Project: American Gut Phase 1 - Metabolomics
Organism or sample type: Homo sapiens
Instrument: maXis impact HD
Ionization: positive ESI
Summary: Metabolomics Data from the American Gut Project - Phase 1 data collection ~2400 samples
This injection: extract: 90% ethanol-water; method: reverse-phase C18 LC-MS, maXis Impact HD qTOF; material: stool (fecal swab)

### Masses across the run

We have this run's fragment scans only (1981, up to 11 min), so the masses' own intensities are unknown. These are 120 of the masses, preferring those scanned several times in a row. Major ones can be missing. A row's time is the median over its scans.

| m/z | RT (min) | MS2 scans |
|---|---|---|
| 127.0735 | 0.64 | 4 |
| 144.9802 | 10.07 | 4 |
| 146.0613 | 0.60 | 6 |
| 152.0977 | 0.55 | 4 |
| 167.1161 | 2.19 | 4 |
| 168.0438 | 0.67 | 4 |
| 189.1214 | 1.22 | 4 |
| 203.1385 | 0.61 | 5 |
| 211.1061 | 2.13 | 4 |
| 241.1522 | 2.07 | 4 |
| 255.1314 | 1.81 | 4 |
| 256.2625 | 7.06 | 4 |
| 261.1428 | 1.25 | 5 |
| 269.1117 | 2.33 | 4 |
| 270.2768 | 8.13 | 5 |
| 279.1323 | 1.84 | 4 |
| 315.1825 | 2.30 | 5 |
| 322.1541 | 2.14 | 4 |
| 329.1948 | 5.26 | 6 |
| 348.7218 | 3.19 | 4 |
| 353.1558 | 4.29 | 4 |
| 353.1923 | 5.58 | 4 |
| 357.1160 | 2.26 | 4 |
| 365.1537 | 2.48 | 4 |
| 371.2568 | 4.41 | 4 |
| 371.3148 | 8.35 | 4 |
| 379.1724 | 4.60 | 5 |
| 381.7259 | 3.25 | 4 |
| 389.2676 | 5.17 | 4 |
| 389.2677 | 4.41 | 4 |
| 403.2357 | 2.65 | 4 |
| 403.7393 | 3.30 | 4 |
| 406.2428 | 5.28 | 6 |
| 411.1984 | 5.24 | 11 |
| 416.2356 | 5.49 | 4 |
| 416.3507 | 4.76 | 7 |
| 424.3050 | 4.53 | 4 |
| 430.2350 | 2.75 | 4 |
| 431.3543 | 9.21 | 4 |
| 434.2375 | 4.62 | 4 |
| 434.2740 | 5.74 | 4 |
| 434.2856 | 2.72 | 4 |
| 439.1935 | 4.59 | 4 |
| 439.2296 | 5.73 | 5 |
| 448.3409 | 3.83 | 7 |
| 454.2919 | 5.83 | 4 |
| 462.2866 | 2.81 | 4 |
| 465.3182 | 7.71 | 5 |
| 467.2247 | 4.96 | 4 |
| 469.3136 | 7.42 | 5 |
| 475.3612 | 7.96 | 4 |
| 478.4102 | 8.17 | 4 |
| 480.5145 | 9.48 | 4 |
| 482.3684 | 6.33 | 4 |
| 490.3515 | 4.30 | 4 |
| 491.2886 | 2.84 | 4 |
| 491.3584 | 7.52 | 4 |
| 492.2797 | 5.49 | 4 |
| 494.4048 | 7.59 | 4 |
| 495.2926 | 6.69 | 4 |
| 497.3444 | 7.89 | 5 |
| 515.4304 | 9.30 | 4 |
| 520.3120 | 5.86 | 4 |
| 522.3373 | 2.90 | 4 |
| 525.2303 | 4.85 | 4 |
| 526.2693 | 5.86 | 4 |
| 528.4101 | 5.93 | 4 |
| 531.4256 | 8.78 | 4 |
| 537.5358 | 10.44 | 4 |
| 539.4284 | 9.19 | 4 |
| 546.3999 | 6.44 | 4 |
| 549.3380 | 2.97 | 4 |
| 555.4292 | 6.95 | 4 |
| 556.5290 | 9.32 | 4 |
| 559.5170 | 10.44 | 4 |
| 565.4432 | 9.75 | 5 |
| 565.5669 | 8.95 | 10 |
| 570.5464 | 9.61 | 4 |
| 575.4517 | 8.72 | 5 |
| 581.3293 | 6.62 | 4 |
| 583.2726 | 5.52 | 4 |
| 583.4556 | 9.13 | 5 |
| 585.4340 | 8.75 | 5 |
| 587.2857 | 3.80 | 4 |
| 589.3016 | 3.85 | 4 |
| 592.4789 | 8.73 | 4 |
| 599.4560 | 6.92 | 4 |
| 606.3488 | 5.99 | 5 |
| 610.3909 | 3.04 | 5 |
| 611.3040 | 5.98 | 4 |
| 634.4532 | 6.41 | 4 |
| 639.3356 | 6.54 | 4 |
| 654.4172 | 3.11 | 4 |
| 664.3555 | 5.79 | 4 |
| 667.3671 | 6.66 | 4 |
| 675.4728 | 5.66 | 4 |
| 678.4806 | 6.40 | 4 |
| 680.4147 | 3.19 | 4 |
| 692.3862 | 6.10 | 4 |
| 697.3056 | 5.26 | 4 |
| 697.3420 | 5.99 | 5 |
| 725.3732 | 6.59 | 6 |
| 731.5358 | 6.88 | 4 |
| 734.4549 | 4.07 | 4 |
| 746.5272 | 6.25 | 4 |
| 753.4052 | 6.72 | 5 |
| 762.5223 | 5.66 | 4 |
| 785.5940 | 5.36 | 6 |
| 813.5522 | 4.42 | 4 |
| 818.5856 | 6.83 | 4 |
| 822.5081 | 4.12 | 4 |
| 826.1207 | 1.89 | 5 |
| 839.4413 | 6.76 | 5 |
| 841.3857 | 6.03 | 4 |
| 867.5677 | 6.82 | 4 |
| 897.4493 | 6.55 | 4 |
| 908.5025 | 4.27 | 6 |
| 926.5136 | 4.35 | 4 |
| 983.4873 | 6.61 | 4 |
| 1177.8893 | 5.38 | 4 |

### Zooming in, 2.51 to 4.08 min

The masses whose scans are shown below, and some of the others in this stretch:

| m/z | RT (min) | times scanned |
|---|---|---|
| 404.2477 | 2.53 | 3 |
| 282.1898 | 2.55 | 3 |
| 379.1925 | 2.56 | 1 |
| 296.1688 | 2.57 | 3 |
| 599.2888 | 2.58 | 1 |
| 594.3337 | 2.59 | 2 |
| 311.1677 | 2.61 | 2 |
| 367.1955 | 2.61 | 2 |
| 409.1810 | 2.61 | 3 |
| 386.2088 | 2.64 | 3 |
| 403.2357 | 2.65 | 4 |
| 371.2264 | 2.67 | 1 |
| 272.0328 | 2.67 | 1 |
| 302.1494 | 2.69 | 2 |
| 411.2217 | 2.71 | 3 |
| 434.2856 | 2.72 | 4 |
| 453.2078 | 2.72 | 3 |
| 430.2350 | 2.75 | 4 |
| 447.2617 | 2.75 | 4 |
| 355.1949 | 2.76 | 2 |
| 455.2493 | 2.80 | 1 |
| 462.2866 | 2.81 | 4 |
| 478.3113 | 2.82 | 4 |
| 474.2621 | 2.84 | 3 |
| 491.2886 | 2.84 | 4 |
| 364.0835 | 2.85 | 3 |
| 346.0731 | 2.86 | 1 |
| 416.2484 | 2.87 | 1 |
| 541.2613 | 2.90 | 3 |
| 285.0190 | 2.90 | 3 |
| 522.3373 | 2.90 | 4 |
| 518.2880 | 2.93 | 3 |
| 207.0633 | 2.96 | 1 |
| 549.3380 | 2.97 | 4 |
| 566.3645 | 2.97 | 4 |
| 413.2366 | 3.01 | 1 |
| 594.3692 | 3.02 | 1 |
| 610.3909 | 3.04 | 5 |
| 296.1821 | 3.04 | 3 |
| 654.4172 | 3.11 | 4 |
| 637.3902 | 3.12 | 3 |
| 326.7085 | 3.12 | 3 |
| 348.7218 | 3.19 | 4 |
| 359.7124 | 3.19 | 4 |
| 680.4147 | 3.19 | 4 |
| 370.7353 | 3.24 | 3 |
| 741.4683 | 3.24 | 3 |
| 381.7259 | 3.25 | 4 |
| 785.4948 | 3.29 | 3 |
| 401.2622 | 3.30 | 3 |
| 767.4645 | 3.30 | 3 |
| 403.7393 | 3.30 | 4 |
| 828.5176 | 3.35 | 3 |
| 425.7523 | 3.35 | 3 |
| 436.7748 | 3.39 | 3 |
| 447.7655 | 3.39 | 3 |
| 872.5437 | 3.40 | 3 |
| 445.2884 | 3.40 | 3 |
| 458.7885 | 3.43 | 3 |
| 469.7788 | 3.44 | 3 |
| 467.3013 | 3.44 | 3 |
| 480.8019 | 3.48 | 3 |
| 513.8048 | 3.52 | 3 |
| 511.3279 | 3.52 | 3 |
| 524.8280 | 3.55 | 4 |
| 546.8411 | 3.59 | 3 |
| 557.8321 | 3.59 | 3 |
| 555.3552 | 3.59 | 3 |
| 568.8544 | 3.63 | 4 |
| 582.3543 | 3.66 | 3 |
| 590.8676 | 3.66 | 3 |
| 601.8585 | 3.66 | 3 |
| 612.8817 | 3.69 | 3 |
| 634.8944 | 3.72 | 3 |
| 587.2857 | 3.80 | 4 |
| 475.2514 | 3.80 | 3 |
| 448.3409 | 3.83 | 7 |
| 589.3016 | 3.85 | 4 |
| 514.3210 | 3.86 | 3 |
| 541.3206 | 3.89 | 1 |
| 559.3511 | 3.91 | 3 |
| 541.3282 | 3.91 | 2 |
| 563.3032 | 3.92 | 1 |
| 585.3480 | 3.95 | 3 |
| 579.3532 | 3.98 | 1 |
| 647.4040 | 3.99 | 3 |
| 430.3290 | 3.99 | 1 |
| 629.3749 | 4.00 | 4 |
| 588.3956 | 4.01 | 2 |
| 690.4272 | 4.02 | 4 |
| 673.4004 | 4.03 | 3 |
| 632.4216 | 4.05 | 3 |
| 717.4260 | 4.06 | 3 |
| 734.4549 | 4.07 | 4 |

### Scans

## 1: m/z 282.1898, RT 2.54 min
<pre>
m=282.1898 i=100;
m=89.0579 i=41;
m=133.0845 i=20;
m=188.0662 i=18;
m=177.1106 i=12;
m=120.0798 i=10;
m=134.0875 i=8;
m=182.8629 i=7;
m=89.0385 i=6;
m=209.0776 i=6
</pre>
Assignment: Composition C12H28NO6+; not identified further. A better scan would help confirm this. (p = 0.92).
Fragment ions: m/z 89.0385 C7H5+ | m/z 89.0579 C4H9O2+ | m/z 120.0798 C8H10N+ | m/z 133.0845 C6H13O3+ | m/z 177.1106 C8H17O4+ | m/z 282.1898 C12H28NO6+ precursor

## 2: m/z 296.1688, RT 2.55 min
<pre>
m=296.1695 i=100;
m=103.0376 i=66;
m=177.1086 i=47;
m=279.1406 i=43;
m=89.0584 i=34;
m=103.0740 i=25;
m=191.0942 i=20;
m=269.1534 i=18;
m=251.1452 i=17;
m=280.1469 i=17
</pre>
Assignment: Tentative composition C12H26NO7+. A better scan would help confirm this. (p = 0.80).
Fragment ions: m/z 89.0584 C4H9O2+ | m/z 103.0376 C4H7O3+ | m/z 103.0740 C5H11O2+ | m/z 177.1086 C8H17O4+ | m/z 251.1452 C11H23O6+ (CH3NO lost) | m/z 279.1406 C12H23O7+ (NH3 lost) | m/z 296.1695 C12H26NO7+ precursor

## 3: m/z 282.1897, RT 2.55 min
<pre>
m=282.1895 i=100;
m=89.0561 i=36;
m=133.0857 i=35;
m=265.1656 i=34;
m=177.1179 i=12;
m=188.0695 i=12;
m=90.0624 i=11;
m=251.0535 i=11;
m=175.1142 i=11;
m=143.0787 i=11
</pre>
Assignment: Tentative composition C12H28NO6+. A better scan would help confirm this.

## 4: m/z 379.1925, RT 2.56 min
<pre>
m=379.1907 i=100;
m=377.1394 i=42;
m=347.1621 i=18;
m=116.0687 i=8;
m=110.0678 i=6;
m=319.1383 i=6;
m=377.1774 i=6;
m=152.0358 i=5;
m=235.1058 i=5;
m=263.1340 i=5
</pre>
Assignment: Tentative composition C15H32NaO9+. Another ion of the same compound would help confirm this.

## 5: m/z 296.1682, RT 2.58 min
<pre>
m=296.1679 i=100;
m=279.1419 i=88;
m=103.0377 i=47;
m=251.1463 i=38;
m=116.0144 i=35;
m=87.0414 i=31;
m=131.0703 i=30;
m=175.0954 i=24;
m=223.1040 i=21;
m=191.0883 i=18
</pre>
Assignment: Tentative composition C12H26NO7+. A better scan would help confirm this. (p = 0.81).
Fragment ions: m/z 87.0414 C4H7O2+ | m/z 103.0377 C4H7O3+ | m/z 131.0703 C6H11O3+ | m/z 175.0954 C8H15O4+ | m/z 191.0883 C8H15O5+ | m/z 251.1463 C11H23O6+ (CH3NO lost) | m/z 279.1419 C12H23O7+ (NH3 lost) | m/z 296.1679 C12H26NO7+ precursor

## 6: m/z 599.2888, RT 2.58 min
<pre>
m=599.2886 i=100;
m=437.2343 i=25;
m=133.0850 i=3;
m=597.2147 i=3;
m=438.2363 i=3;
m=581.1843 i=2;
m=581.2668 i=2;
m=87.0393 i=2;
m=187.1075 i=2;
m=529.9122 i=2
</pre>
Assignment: Likely formula C24H48O15 ([M+Na]+, ion C24H48NaO15+). Another ion of the same compound would help confirm this. (p = 0.81).
Fragment ions: m/z 133.0850 C6H13O3+ | m/z 581.2668 C24H46NaO14+ (H2O lost) | m/z 599.2886 C24H48NaO15+ precursor

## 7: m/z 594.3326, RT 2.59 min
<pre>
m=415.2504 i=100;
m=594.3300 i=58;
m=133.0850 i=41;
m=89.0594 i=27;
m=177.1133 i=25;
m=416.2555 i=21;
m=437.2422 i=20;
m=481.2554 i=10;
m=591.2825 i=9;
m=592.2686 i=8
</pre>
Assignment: Elutes with scan 6, and together they fit one molecule, C24H48O15, as [M+Na]+ there and [M+NH4]+ here. That would make the ion C24H52NO15+.
Fragment ions: m/z 89.0594 C4H9O2+ | m/z 133.0850 C6H13O3+ | m/z 415.2504 C18H39O10+ | m/z 481.2554 C22H41O11+ | m/z 594.3300 C24H52NO15+ precursor

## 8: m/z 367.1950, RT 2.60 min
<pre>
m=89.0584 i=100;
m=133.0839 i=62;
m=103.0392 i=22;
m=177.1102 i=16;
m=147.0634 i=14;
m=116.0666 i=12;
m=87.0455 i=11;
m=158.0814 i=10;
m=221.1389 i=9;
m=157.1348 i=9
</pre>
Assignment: Likely formula C16H30O9 ([M+H]+, ion C16H31O9+). A better scan would help confirm this. (p = 0.76).
Fragment ions: m/z 89.0584 C4H9O2+ | m/z 103.0392 C4H7O3+ | m/z 133.0839 C6H13O3+ | m/z 147.0634 C6H11O4+ | m/z 177.1102 C8H17O4+

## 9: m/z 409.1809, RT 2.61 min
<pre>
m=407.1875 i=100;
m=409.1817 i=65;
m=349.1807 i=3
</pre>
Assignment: Composition C16H34KO9+; not identified further. Another ion of the same compound would help confirm this. Much of the strong signal is not assigned to this ion.

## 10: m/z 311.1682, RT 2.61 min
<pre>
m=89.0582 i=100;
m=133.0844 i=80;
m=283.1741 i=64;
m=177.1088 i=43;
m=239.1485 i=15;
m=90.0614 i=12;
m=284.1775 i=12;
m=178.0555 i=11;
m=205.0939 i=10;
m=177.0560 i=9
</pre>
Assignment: Tentatively COC(=O)COCCOCCOCCOCCOCCO (C13H26O8, [M+H]+). A better scan would help confirm this. (p = 0.53).
Candidates for C13H26O8 [M+H]+, with the chance of each: COC(=O)COCCOCCOCCOCCOCCO 0.53 | none of these 0.47
Fragment ions: m/z 89.0582 C4H9O2+ | m/z 133.0844 C6H13O3+ | m/z 177.1088 C8H17O4+ | m/z 239.1485 C10H23O6+ (C3H4O2 lost) | m/z 283.1741 C12H27O7+ (CO lost)

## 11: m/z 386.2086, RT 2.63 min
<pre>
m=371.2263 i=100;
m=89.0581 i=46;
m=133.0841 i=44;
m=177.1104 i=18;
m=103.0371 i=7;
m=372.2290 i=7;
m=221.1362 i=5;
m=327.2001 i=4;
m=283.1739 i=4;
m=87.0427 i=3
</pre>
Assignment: Likely magnesium adduct ion: MgC13H34N2O9+. A better scan would help confirm this. (p = 0.64)

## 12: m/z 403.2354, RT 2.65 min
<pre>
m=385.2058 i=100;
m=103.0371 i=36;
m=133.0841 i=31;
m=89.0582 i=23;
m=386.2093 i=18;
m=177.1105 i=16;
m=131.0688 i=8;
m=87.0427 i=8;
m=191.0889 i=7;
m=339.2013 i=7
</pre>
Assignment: Likely magnesium adduct ion: MgC14H36N4O6Na+. (p = 0.73)

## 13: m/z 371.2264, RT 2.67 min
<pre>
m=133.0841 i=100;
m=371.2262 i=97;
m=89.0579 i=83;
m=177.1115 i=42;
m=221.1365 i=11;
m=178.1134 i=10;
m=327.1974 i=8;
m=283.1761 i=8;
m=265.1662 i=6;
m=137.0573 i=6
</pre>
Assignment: [M+H]+ of C16H34O9, probably Octaethylene glycol, OCCOCCOCCOCCOCCOCCOCCOCCO. (p = 0.88).
Candidates for C16H34O9 [M+H]+, with the chance of each: Octaethylene glycol, OCCOCCOCCOCCOCCOCCOCCOCCO 0.88 | none of these 0.12
Fragment ions: m/z 89.0579 C4H9O2+ | m/z 133.0841 C6H13O3+ | m/z 137.0573 C8H9O2+ | m/z 177.1115 C8H17O4+ | m/z 221.1365 C10H21O5+ | m/z 327.1974 C14H31O8+ (C2H4O lost) | m/z 371.2262 C16H35O9+ precursor

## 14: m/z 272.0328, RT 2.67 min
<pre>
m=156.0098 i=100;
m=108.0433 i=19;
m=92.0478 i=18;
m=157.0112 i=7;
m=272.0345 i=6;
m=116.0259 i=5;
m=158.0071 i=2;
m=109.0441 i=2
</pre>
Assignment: [M+H]+ of C9H10N4O2S2, probably sulfamethizole, Cc1nnc(NS(=O)(=O)c2ccc(N)cc2)s1. The selected precursor is its M+1 isotope peak. (p = 0.81)

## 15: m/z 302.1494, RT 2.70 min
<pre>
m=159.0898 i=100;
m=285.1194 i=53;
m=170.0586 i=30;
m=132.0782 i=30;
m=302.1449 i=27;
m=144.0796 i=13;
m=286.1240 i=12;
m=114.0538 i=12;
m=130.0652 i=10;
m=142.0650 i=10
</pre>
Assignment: [M+H]+ of C16H19N3O3; probably trp-pro, NC(Cc1c[nH]c2ccccc12)C(=O)N1CCCC1C(=O)O or a near isomer. (p = 0.83). Likely class: Carboxylic acids and derivatives.
Fragment ions: m/z 114.0538 C5H8NO2+ | m/z 130.0652 C9H8N+ | m/z 132.0782 C9H10N+ | m/z 142.0650 C10H8N+ | m/z 144.0796 C10H10N+ | m/z 159.0898 C10H11N2+ | m/z 170.0586 C11H8NO+ | m/z 285.1194 C16H17N2O3+ (NH3 lost) | m/z 302.1449 C16H20N3O3+ precursor

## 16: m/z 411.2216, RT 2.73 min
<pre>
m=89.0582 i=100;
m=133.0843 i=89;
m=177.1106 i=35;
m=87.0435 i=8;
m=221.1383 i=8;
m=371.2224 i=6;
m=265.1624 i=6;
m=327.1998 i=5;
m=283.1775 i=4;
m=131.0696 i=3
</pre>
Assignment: Tentative composition C18H35O10+. A better scan would help confirm this. (p = 0.75).
Fragment ions: m/z 87.0435 C4H7O2+ | m/z 89.0582 C4H9O2+ | m/z 133.0843 C6H13O3+ | m/z 177.1106 C8H17O4+ | m/z 221.1383 C10H21O5+ | m/z 265.1624 C12H25O6+ | m/z 327.1998 C14H31O8+ (C4H4O2 lost)

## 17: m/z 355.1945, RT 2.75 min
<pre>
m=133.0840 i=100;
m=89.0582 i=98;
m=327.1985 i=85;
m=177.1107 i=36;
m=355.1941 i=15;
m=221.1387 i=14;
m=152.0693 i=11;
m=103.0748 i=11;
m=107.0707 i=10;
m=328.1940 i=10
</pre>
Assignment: Tentative composition C15H31O9+. A better scan would help confirm this. (p = 0.57).
Candidates for C15H30O9 [M+H]+, with the chance of each: O=C(O)CCOCCOCCOCCOCCOCCOCCO 0.21 | COC(=O)COCCOCCOCCOCCOCCOCCO 0.05 | none of these 0.74
Fragment ions: m/z 89.0582 C4H9O2+ | m/z 103.0748 C5H11O2+ | m/z 107.0707 C4H11O3+ | m/z 133.0840 C6H13O3+ | m/z 177.1107 C8H17O4+ | m/z 221.1387 C10H21O5+ | m/z 327.1985 C14H31O8+ (CO lost) | m/z 355.1941 C15H31O9+ precursor

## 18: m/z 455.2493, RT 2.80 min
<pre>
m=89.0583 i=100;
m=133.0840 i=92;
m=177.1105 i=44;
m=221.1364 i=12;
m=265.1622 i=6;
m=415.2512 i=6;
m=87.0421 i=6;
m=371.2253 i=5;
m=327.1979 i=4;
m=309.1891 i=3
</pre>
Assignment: Tentative composition C20H39O11+. A better scan would help confirm this. (p = 0.60).
Fragment ions: m/z 87.0421 C4H7O2+ | m/z 89.0583 C4H9O2+ | m/z 133.0840 C6H13O3+ | m/z 177.1105 C8H17O4+ | m/z 221.1364 C10H21O5+ | m/z 265.1622 C12H25O6+ | m/z 327.1979 C14H31O8+ | m/z 371.2253 C16H35O9+ (C4H4O2 lost)

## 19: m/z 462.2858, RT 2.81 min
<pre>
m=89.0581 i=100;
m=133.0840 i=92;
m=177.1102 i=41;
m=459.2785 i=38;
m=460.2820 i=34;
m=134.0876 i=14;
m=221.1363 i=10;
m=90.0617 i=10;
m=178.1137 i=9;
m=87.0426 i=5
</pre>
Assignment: Likely formula C19H40O11 ([M+NH4]+, ion C19H44NO11+). A better scan would help confirm this. (p = 0.82).
Candidates for C19H40O11 [M+NH4]+, with the chance of each: OCCOCCOCCOCCOCCOCCOCCOCCOCCOCO 0.23 | COC(O)COCCOCCOCCOCCOCCOCCOCCOCCO 0.03 | none of these 0.74
Fragment ions: m/z 87.0426 C4H7O2+ | m/z 89.0581 C4H9O2+ | m/z 133.0840 C6H13O3+ | m/z 177.1102 C8H17O4+ | m/z 221.1363 C10H21O5+

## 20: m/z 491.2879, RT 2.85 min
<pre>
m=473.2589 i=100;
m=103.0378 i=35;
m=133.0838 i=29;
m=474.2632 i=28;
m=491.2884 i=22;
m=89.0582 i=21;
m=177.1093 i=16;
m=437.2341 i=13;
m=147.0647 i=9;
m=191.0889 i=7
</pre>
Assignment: Tentative composition C28H44O5P+. This spectrum alone may not be enough to confirm it.

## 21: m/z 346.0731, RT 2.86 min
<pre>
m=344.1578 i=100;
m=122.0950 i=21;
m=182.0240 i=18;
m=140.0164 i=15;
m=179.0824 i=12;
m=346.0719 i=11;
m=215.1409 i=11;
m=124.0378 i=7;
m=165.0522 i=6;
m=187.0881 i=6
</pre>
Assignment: Composition C17H16NO5S+; not identified further. Another ion of the same compound would help confirm this. Much of the strong signal is not assigned to this ion.

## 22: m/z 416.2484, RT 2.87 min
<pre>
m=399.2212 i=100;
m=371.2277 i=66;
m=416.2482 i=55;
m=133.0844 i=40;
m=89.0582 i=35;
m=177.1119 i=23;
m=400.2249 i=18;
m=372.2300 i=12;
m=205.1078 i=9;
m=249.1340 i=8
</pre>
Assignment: Likely formula C17H34O10 ([M+NH4]+, ion C17H38NO10+). (p = 0.78).
Candidates for C17H34O10 [M+NH4]+, with the chance of each: O=COCCOCCOCCOCCOCCOCCOCCOCCO (in silico) 0.19 | none of these 0.81
Fragment ions: m/z 89.0582 C4H9O2+ | m/z 133.0844 C6H13O3+ | m/z 177.1119 C8H17O4+ | m/z 371.2277 C16H35O9+ (CH3NO lost) | m/z 399.2212 C17H35O10+ (NH3 lost) | m/z 416.2482 C17H38NO10+ precursor

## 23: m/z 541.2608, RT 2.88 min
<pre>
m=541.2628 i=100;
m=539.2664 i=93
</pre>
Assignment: Tentative composition C22H46KO12+. Another ion of the same compound would help confirm this.

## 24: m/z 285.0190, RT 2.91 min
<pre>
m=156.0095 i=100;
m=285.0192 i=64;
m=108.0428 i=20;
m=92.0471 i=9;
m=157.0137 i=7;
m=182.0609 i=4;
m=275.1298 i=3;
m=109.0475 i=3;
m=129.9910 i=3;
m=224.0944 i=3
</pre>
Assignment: Tentatively Sulfachloropyridazine, Nc1ccc(S(=O)(=O)Nc2ccc(Cl)nn2)cc1 (C10H9ClN4O2S, [M+H]+). (p = 0.62).
Candidates for C10H9ClN4O2S [M+H]+, with the chance of each: Sulfachloropyridazine, Nc1ccc(S(=O)(=O)Nc2ccc(Cl)nn2)cc1 0.62 | none of these 0.38
Fragment ions: m/z 92.0471 C6H6N+ | m/z 108.0428 C6H6NO+ | m/z 156.0095 C6H6NO2S+ | m/z 285.0192 C10H10ClN4O2S+ precursor

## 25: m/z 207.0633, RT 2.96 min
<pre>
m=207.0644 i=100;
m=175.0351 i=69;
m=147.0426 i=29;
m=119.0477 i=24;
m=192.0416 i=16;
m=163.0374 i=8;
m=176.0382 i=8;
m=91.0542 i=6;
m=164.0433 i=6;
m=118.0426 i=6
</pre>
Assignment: [M+H-H2O]+ of C11H12O5, probably Sinapic acid, COc1cc(C=CC(=O)O)cc(OC)c1O. (p = 0.80).
Candidates for C11H12O5 [M+H-H2O]+, with the chance of each: Sinapic acid, COc1cc(C=CC(=O)O)cc(OC)c1O 0.80 | none of these 0.20
Fragment ions: m/z 91.0542 C7H7+ benzyl/tropylium | m/z 119.0477 C8H7O+ (C3H4O3 lost) | m/z 147.0426 C9H7O2+ coumaroyl acylium | m/z 163.0374 C9H7O3+ caffeoyl acylium | m/z 207.0644 C11H11O4+ precursor

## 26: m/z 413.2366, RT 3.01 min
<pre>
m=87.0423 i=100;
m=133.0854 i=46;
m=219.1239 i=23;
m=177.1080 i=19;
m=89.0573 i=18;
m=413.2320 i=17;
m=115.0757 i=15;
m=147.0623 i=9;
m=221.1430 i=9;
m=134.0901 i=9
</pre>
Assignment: Tentative composition C18H37O10+. (p = 0.57).
Fragment ions: m/z 87.0423 C4H7O2+ | m/z 89.0573 C4H9O2+ | m/z 115.0757 C6H11O2+ | m/z 133.0854 C6H13O3+ | m/z 147.0623 C6H11O4+ | m/z 413.2320 C18H37O10+ precursor

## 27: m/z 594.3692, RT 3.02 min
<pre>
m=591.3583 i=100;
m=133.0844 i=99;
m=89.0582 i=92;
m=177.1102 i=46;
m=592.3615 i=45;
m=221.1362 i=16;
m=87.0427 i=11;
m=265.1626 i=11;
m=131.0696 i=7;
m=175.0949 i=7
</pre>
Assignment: Likely formula C25H52O14 ([M+NH4]+, ion C25H56NO14+). (p = 0.89).
Candidates for C25H52O14 [M+NH4]+, with the chance of each: OCCOCCOCCOCCOCCOCCOCCOCCOCCOCCOCCOCCOCO (in silico) 0.08 | OCCOCCOCCOCCOCCOCCOCCOCCOCCOCCOCCOCC(O)CO (in silico) 0.05 | none of these 0.87
Fragment ions: m/z 87.0427 C4H7O2+ | m/z 89.0582 C4H9O2+ | m/z 131.0696 C6H11O3+ | m/z 133.0844 C6H13O3+ | m/z 175.0949 C8H15O4+ | m/z 177.1102 C8H17O4+ | m/z 221.1362 C10H21O5+ | m/z 265.1626 C12H25O6+

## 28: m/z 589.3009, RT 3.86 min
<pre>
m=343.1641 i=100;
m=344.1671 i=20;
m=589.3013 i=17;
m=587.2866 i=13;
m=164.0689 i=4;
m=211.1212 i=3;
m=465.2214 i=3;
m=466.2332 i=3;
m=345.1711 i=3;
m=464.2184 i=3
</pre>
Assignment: Tentatively C=CC1=C(C)C(CC2=NC(=Cc3[nH]c(CC4NC(=O)C(C)=C4CC)c(C)c3CCC(=O)O)C(CCC(=O)O)=C2C)NC1=O (C33H40N4O6, [M+H]+). (p = 0.59).
Candidates for C33H40N4O6 [M+H]+, with the chance of each: C=CC1=C(C)C(CC2=NC(=Cc3[nH]c(CC4NC(=O)C(C)=C4CC)c(C)c3CCC(=O)O)C(CCC(=O)O)=C2C)NC1=O 0.59 | none of these 0.41
Fragment ions: m/z 164.0689 C9H10NO2+ | m/z 589.3013 C33H41N4O6+ precursor

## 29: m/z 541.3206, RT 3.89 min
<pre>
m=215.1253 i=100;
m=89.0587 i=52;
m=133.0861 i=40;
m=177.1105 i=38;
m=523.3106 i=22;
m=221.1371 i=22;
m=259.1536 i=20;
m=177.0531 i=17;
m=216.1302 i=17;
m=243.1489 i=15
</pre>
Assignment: Tentative composition C25H49O12+. (p = 0.71).
Candidates for C25H48O12 [M+H]+, with the chance of each: O=C(O)CCCCCCCC(=O)OCCOCCOCCOCCOCCOCCOCCOCCO (in silico) 0.17 | none of these 0.83
Fragment ions: m/z 89.0587 C4H9O2+ | m/z 133.0861 C6H13O3+ | m/z 177.0531 C10H9O3+ | m/z 177.1105 C8H17O4+ | m/z 215.1253 C11H19O4+ | m/z 221.1371 C10H21O5+ | m/z 259.1536 C13H23O5+ | m/z 523.3106 C25H47O11+ (H2O lost)

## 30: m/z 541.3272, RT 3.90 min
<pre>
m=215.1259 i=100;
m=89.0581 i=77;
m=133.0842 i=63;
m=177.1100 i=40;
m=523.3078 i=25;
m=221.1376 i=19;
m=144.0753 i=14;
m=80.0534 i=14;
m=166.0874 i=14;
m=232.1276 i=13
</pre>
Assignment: Tentative composition C25H49O12+. (p = 0.71).
Candidates for C25H48O12 [M+H]+, with the chance of each: O=C(O)CCCCCCCC(=O)OCCOCCOCCOCCOCCOCCOCCOCCO (in silico) 0.17 | none of these 0.83
Fragment ions: m/z 89.0581 C4H9O2+ | m/z 133.0842 C6H13O3+ | m/z 177.1100 C8H17O4+ | m/z 215.1259 C11H19O4+ | m/z 221.1376 C10H21O5+ | m/z 523.3078 C25H47O11+ (H2O lost)

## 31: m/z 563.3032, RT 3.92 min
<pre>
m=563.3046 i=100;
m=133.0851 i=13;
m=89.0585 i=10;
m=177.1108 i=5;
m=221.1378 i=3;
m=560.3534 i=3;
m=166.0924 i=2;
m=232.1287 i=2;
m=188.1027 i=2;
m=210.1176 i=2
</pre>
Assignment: Likely formula C25H48O12 ([M+Na]+, ion C25H48NaO12+). Another ion of the same compound would help confirm this. (p = 0.88).
Fragment ions: m/z 89.0585 C4H9O2+ | m/z 133.0851 C6H13O3+ | m/z 177.1108 C8H17O4+ | m/z 221.1378 C10H21O5+ | m/z 563.3046 C25H48NaO12+ precursor

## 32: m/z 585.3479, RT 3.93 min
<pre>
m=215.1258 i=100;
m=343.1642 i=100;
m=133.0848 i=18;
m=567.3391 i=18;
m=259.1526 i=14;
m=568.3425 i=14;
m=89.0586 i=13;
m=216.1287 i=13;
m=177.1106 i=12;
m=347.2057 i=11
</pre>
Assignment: Likely formula C27H52O13 ([M+H]+, ion C27H53O13+). A better scan would help confirm this. (p = 0.73).
Candidates for C27H52O13 [M+H]+, with the chance of each: O=C(O)CCCCCCCC(=O)OCCOCCOCCOCCOCCOCCOCCOCCOCCO (in silico) 0.07 | C#CCOCCOCCOCCOCCOCCOCCOCCOCCOCCOCCOCCOCCO 0.05 | none of these 0.88
Fragment ions: m/z 89.0586 C4H9O2+ | m/z 133.0848 C6H13O3+ | m/z 177.1106 C8H17O4+ | m/z 215.1258 C11H19O4+ | m/z 259.1526 C13H23O5+ | m/z 347.2057 C17H31O7+

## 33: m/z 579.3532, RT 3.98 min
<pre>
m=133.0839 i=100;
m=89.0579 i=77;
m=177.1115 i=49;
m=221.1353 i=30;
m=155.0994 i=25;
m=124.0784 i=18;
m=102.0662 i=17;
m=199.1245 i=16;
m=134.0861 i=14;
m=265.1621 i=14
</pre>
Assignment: Tentative composition C32H51O9+. A better scan would help confirm this. (p = 0.80).
Fragment ions: m/z 221.1353 C10H21O5+ | m/z 265.1621 C12H25O6+

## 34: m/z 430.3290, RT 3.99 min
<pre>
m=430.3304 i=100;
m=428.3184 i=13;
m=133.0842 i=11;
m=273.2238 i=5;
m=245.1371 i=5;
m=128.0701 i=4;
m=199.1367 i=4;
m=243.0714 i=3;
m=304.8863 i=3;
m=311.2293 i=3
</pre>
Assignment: Tentative composition C27H44NO3+. A better scan would help confirm this.

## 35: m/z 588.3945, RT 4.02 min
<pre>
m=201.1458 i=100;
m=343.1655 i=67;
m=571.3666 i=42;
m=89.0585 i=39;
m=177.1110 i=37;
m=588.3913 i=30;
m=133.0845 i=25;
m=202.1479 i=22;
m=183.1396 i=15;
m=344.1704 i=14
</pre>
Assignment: Tentative composition C27H58NO12+. (p = 0.80).
Fragment ions: m/z 89.0585 C4H9O2+ | m/z 133.0845 C6H13O3+ | m/z 177.1110 C8H17O4+ | m/z 201.1458 C11H21O3+ | m/z 571.3666 C27H55O12+ (NH3 lost) | m/z 588.3913 C27H58NO12+ precursor

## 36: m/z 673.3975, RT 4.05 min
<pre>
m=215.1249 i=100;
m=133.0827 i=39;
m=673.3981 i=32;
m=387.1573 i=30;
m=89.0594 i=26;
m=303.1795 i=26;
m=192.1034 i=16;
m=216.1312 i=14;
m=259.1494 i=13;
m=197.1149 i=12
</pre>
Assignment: Tentative composition C31H61O15+. A better scan would help confirm this. (p = 0.71).
Fragment ions: m/z 89.0594 C4H9O2+ | m/z 197.1149 C11H17O3+ | m/z 215.1249 C11H19O4+ | m/z 259.1494 C13H23O5+ | m/z 303.1795 C15H27O6+ | m/z 673.3981 C31H61O15+ precursor

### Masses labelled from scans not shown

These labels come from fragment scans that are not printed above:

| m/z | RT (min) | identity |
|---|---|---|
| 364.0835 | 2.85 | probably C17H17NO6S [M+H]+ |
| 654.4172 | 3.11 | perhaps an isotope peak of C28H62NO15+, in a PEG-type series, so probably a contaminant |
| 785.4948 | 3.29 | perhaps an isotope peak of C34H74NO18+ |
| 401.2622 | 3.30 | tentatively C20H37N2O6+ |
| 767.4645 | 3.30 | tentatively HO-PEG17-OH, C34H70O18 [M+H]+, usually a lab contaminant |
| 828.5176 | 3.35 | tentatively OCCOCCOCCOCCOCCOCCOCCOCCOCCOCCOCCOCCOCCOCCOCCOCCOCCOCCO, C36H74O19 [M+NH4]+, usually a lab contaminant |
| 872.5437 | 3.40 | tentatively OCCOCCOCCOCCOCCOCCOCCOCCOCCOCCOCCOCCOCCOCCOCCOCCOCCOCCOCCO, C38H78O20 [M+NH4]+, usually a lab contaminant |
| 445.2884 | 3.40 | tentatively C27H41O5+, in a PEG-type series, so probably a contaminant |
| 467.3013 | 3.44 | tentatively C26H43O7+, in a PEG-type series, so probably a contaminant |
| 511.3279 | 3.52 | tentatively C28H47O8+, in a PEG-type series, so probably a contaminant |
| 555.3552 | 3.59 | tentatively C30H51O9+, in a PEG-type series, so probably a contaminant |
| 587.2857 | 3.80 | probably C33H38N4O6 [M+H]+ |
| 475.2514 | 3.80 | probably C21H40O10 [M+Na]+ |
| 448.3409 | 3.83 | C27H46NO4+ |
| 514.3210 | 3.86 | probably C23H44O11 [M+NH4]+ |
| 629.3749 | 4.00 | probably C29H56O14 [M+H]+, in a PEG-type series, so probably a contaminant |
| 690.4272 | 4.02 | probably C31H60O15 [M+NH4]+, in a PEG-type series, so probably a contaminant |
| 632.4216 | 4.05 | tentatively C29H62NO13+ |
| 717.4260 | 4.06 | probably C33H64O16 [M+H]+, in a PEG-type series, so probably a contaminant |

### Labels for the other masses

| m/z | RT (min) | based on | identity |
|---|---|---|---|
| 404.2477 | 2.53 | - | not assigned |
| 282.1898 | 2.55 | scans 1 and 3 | probably C12H28NO6+ |
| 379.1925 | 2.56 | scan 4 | tentatively C15H32NaO9+ |
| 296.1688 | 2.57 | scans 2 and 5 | tentatively C12H26NO7+ |
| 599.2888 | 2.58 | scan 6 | probably C24H48O15 [M+Na]+ |
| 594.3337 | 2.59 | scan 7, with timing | probably [M+NH4]+ of the molecule that gives 599.2888 (C24H48O15) |
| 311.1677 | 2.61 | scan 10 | tentatively COC(=O)COCCOCCOCCOCCOCCO, C13H26O8 [M+H]+, usually a lab contaminant |
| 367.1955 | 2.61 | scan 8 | probably C16H30O9 [M+H]+ |
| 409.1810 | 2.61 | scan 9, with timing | probably [M+K]+ of the molecule that gives 371.2264 (likely Octaethylene glycol), usually a lab contaminant |
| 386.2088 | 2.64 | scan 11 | probably a magnesium adduct ion, in a PEG-type series, so probably a contaminant |
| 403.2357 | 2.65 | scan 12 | probably a magnesium adduct ion, in a PEG-type series, so probably a contaminant |
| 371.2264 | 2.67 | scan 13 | likely Octaethylene glycol, C16H34O9 [M+H]+, usually a lab contaminant |
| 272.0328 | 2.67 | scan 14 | perhaps an isotope peak of C9H11N4O2S2+ |
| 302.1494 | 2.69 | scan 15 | likely trp-pro or an isomer, C16H19N3O3 [M+H]+ |
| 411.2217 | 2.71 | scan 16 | tentatively C18H35O10+ |
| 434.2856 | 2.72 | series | likely an ethoxylated polymer, in a series 44.026 Da apart in neutral mass |
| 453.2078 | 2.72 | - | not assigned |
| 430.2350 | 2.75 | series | likely an ethoxylated polymer, in a series 44.026 Da apart in neutral mass |
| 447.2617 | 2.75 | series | likely an ethoxylated polymer, in a series 44.026 Da apart in neutral mass |
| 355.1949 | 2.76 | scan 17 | tentatively C15H31O9+ |
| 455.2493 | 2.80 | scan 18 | tentatively C20H39O11+ |
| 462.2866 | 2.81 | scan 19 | probably C19H40O11 [M+NH4]+ |
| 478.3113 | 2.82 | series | likely an ethoxylated polymer, in a series 44.026 Da apart in neutral mass |
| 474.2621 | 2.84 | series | likely an ethoxylated polymer, in a series 44.026 Da apart in neutral mass |
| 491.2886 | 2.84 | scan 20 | tentatively C28H44O5P+, in a PEG-type series, so probably a contaminant |
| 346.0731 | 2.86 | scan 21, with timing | probably [M+H-H2O]+ of the molecule that gives 364.0835 (C17H17NO6S) |
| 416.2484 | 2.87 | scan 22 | probably C17H34O10 [M+NH4]+ |
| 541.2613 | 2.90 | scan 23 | tentatively C22H46KO12+ |
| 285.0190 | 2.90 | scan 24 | tentatively Sulfachloropyridazine, C10H9ClN4O2S [M+H]+, often an added standard |
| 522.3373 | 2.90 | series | likely an ethoxylated polymer, in a series 44.026 Da apart in neutral mass |
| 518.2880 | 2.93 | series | likely an ethoxylated polymer, in a series 44.026 Da apart in neutral mass |
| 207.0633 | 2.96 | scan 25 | likely Sinapic acid, C11H12O5 [M+H-H2O]+ |
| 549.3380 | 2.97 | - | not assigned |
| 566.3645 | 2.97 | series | likely an ethoxylated polymer, in a series 44.026 Da apart in neutral mass |
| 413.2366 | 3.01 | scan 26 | tentatively C18H37O10+ |
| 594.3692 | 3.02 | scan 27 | probably C25H52O14 [M+NH4]+ |
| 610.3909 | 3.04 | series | likely an ethoxylated polymer, in a series 44.026 Da apart in neutral mass |
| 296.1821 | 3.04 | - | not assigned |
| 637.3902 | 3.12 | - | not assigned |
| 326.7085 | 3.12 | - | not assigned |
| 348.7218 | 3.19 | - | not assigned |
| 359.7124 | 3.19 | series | likely an ethoxylated polymer, in a series 44.026 Da apart in neutral mass |
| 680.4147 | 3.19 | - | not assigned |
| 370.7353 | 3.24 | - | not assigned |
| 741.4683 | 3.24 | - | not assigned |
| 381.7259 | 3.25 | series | likely an ethoxylated polymer, in a series 44.026 Da apart in neutral mass |
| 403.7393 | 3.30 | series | likely an ethoxylated polymer, in a series 44.026 Da apart in neutral mass |
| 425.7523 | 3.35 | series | likely an ethoxylated polymer, in a series 44.026 Da apart in neutral mass |
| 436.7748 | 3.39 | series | likely an ethoxylated polymer, in a series 44.026 Da apart in neutral mass |
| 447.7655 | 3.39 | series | likely an ethoxylated polymer, in a series 44.026 Da apart in neutral mass |
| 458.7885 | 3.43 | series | likely an ethoxylated polymer, in a series 44.026 Da apart in neutral mass |
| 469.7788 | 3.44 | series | likely an ethoxylated polymer, in a series 44.026 Da apart in neutral mass |
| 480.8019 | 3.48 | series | likely an ethoxylated polymer, in a series 44.026 Da apart in neutral mass |
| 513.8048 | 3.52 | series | likely an ethoxylated polymer, in a series 44.026 Da apart in neutral mass |
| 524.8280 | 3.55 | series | likely an ethoxylated polymer, in a series 44.026 Da apart in neutral mass |
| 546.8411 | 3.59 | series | likely an ethoxylated polymer, in a series 44.026 Da apart in neutral mass |
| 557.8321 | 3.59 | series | likely an ethoxylated polymer, in a series 44.026 Da apart in neutral mass |
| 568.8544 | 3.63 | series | likely an ethoxylated polymer, in a series 44.026 Da apart in neutral mass |
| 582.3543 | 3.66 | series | likely an ethoxylated polymer, in a series 44.026 Da apart in neutral mass |
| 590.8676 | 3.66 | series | likely an ethoxylated polymer, in a series 44.026 Da apart in neutral mass |
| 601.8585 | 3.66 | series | likely an ethoxylated polymer, in a series 44.026 Da apart in neutral mass |
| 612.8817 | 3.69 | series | likely an ethoxylated polymer, in a series 44.026 Da apart in neutral mass |
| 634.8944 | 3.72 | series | likely an ethoxylated polymer, in a series 44.026 Da apart in neutral mass |
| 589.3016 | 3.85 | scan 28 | tentatively C=CC1=C(C)C(CC2=NC(=Cc3[nH]c(CC4NC(=O)C(C)=C4CC)c(C)c3CCC(=O)O)C(CCC(=O)O)=C2C)NC1=O, C33H40N4O6 [M+H]+ |
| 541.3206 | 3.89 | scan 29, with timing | probably [M+H]+ of the molecule that gives 563.3032 (C25H48O12) |
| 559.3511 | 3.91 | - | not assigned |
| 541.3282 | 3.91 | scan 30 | tentatively C25H49O12+ |
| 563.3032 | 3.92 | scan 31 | probably C25H48O12 [M+Na]+ |
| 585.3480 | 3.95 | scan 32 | probably C27H52O13 [M+H]+, in a PEG-type series, so probably a contaminant |
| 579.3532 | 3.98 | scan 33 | tentatively C32H51O9+, in a PEG-type series, so probably a contaminant |
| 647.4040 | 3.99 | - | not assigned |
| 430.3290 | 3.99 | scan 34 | tentatively C27H44NO3+ |
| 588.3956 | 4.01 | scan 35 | tentatively C27H58NO12+ |
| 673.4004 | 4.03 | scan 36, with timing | probably [M+H]+ of the molecule that gives 690.4272 (C31H60O15), in a PEG-type series, so probably a contaminant |
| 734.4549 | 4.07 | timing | probably [M+NH4]+ of the molecule that gives 717.4260 (C33H64O16), in a PEG-type series, so probably a contaminant |

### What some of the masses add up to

- At 2.58 min, 2 masses probably come from one molecule, C24H48O15: 599.2888 [M+Na]+ and 594.3337 [M+NH4]+.
- At 2.67 min, 2 masses probably come from one molecule, likely Octaethylene glycol (C16H34O9), usually a lab contaminant: 371.2264 [M+H]+ and 409.1810 [M+K]+.
- At 2.85 min, 2 masses probably come from one molecule, C17H17NO6S: 364.0835 [M+H]+ and 346.0731 [M+H-H2O]+.
- At 3.92 min, 2 masses probably come from one molecule, C25H48O12: 563.3032 [M+Na]+ and 541.3206 [M+H]+.
- At 4.02 min, 2 masses probably come from one molecule, C31H60O15, in a PEG-type series, so probably a contaminant: 690.4272 [M+NH4]+ and 673.4004 [M+H]+.
- At 4.06 min, 2 masses probably come from one molecule, C33H64O16, in a PEG-type series, so probably a contaminant: 717.4260 [M+H]+ and 734.4549 [M+NH4]+.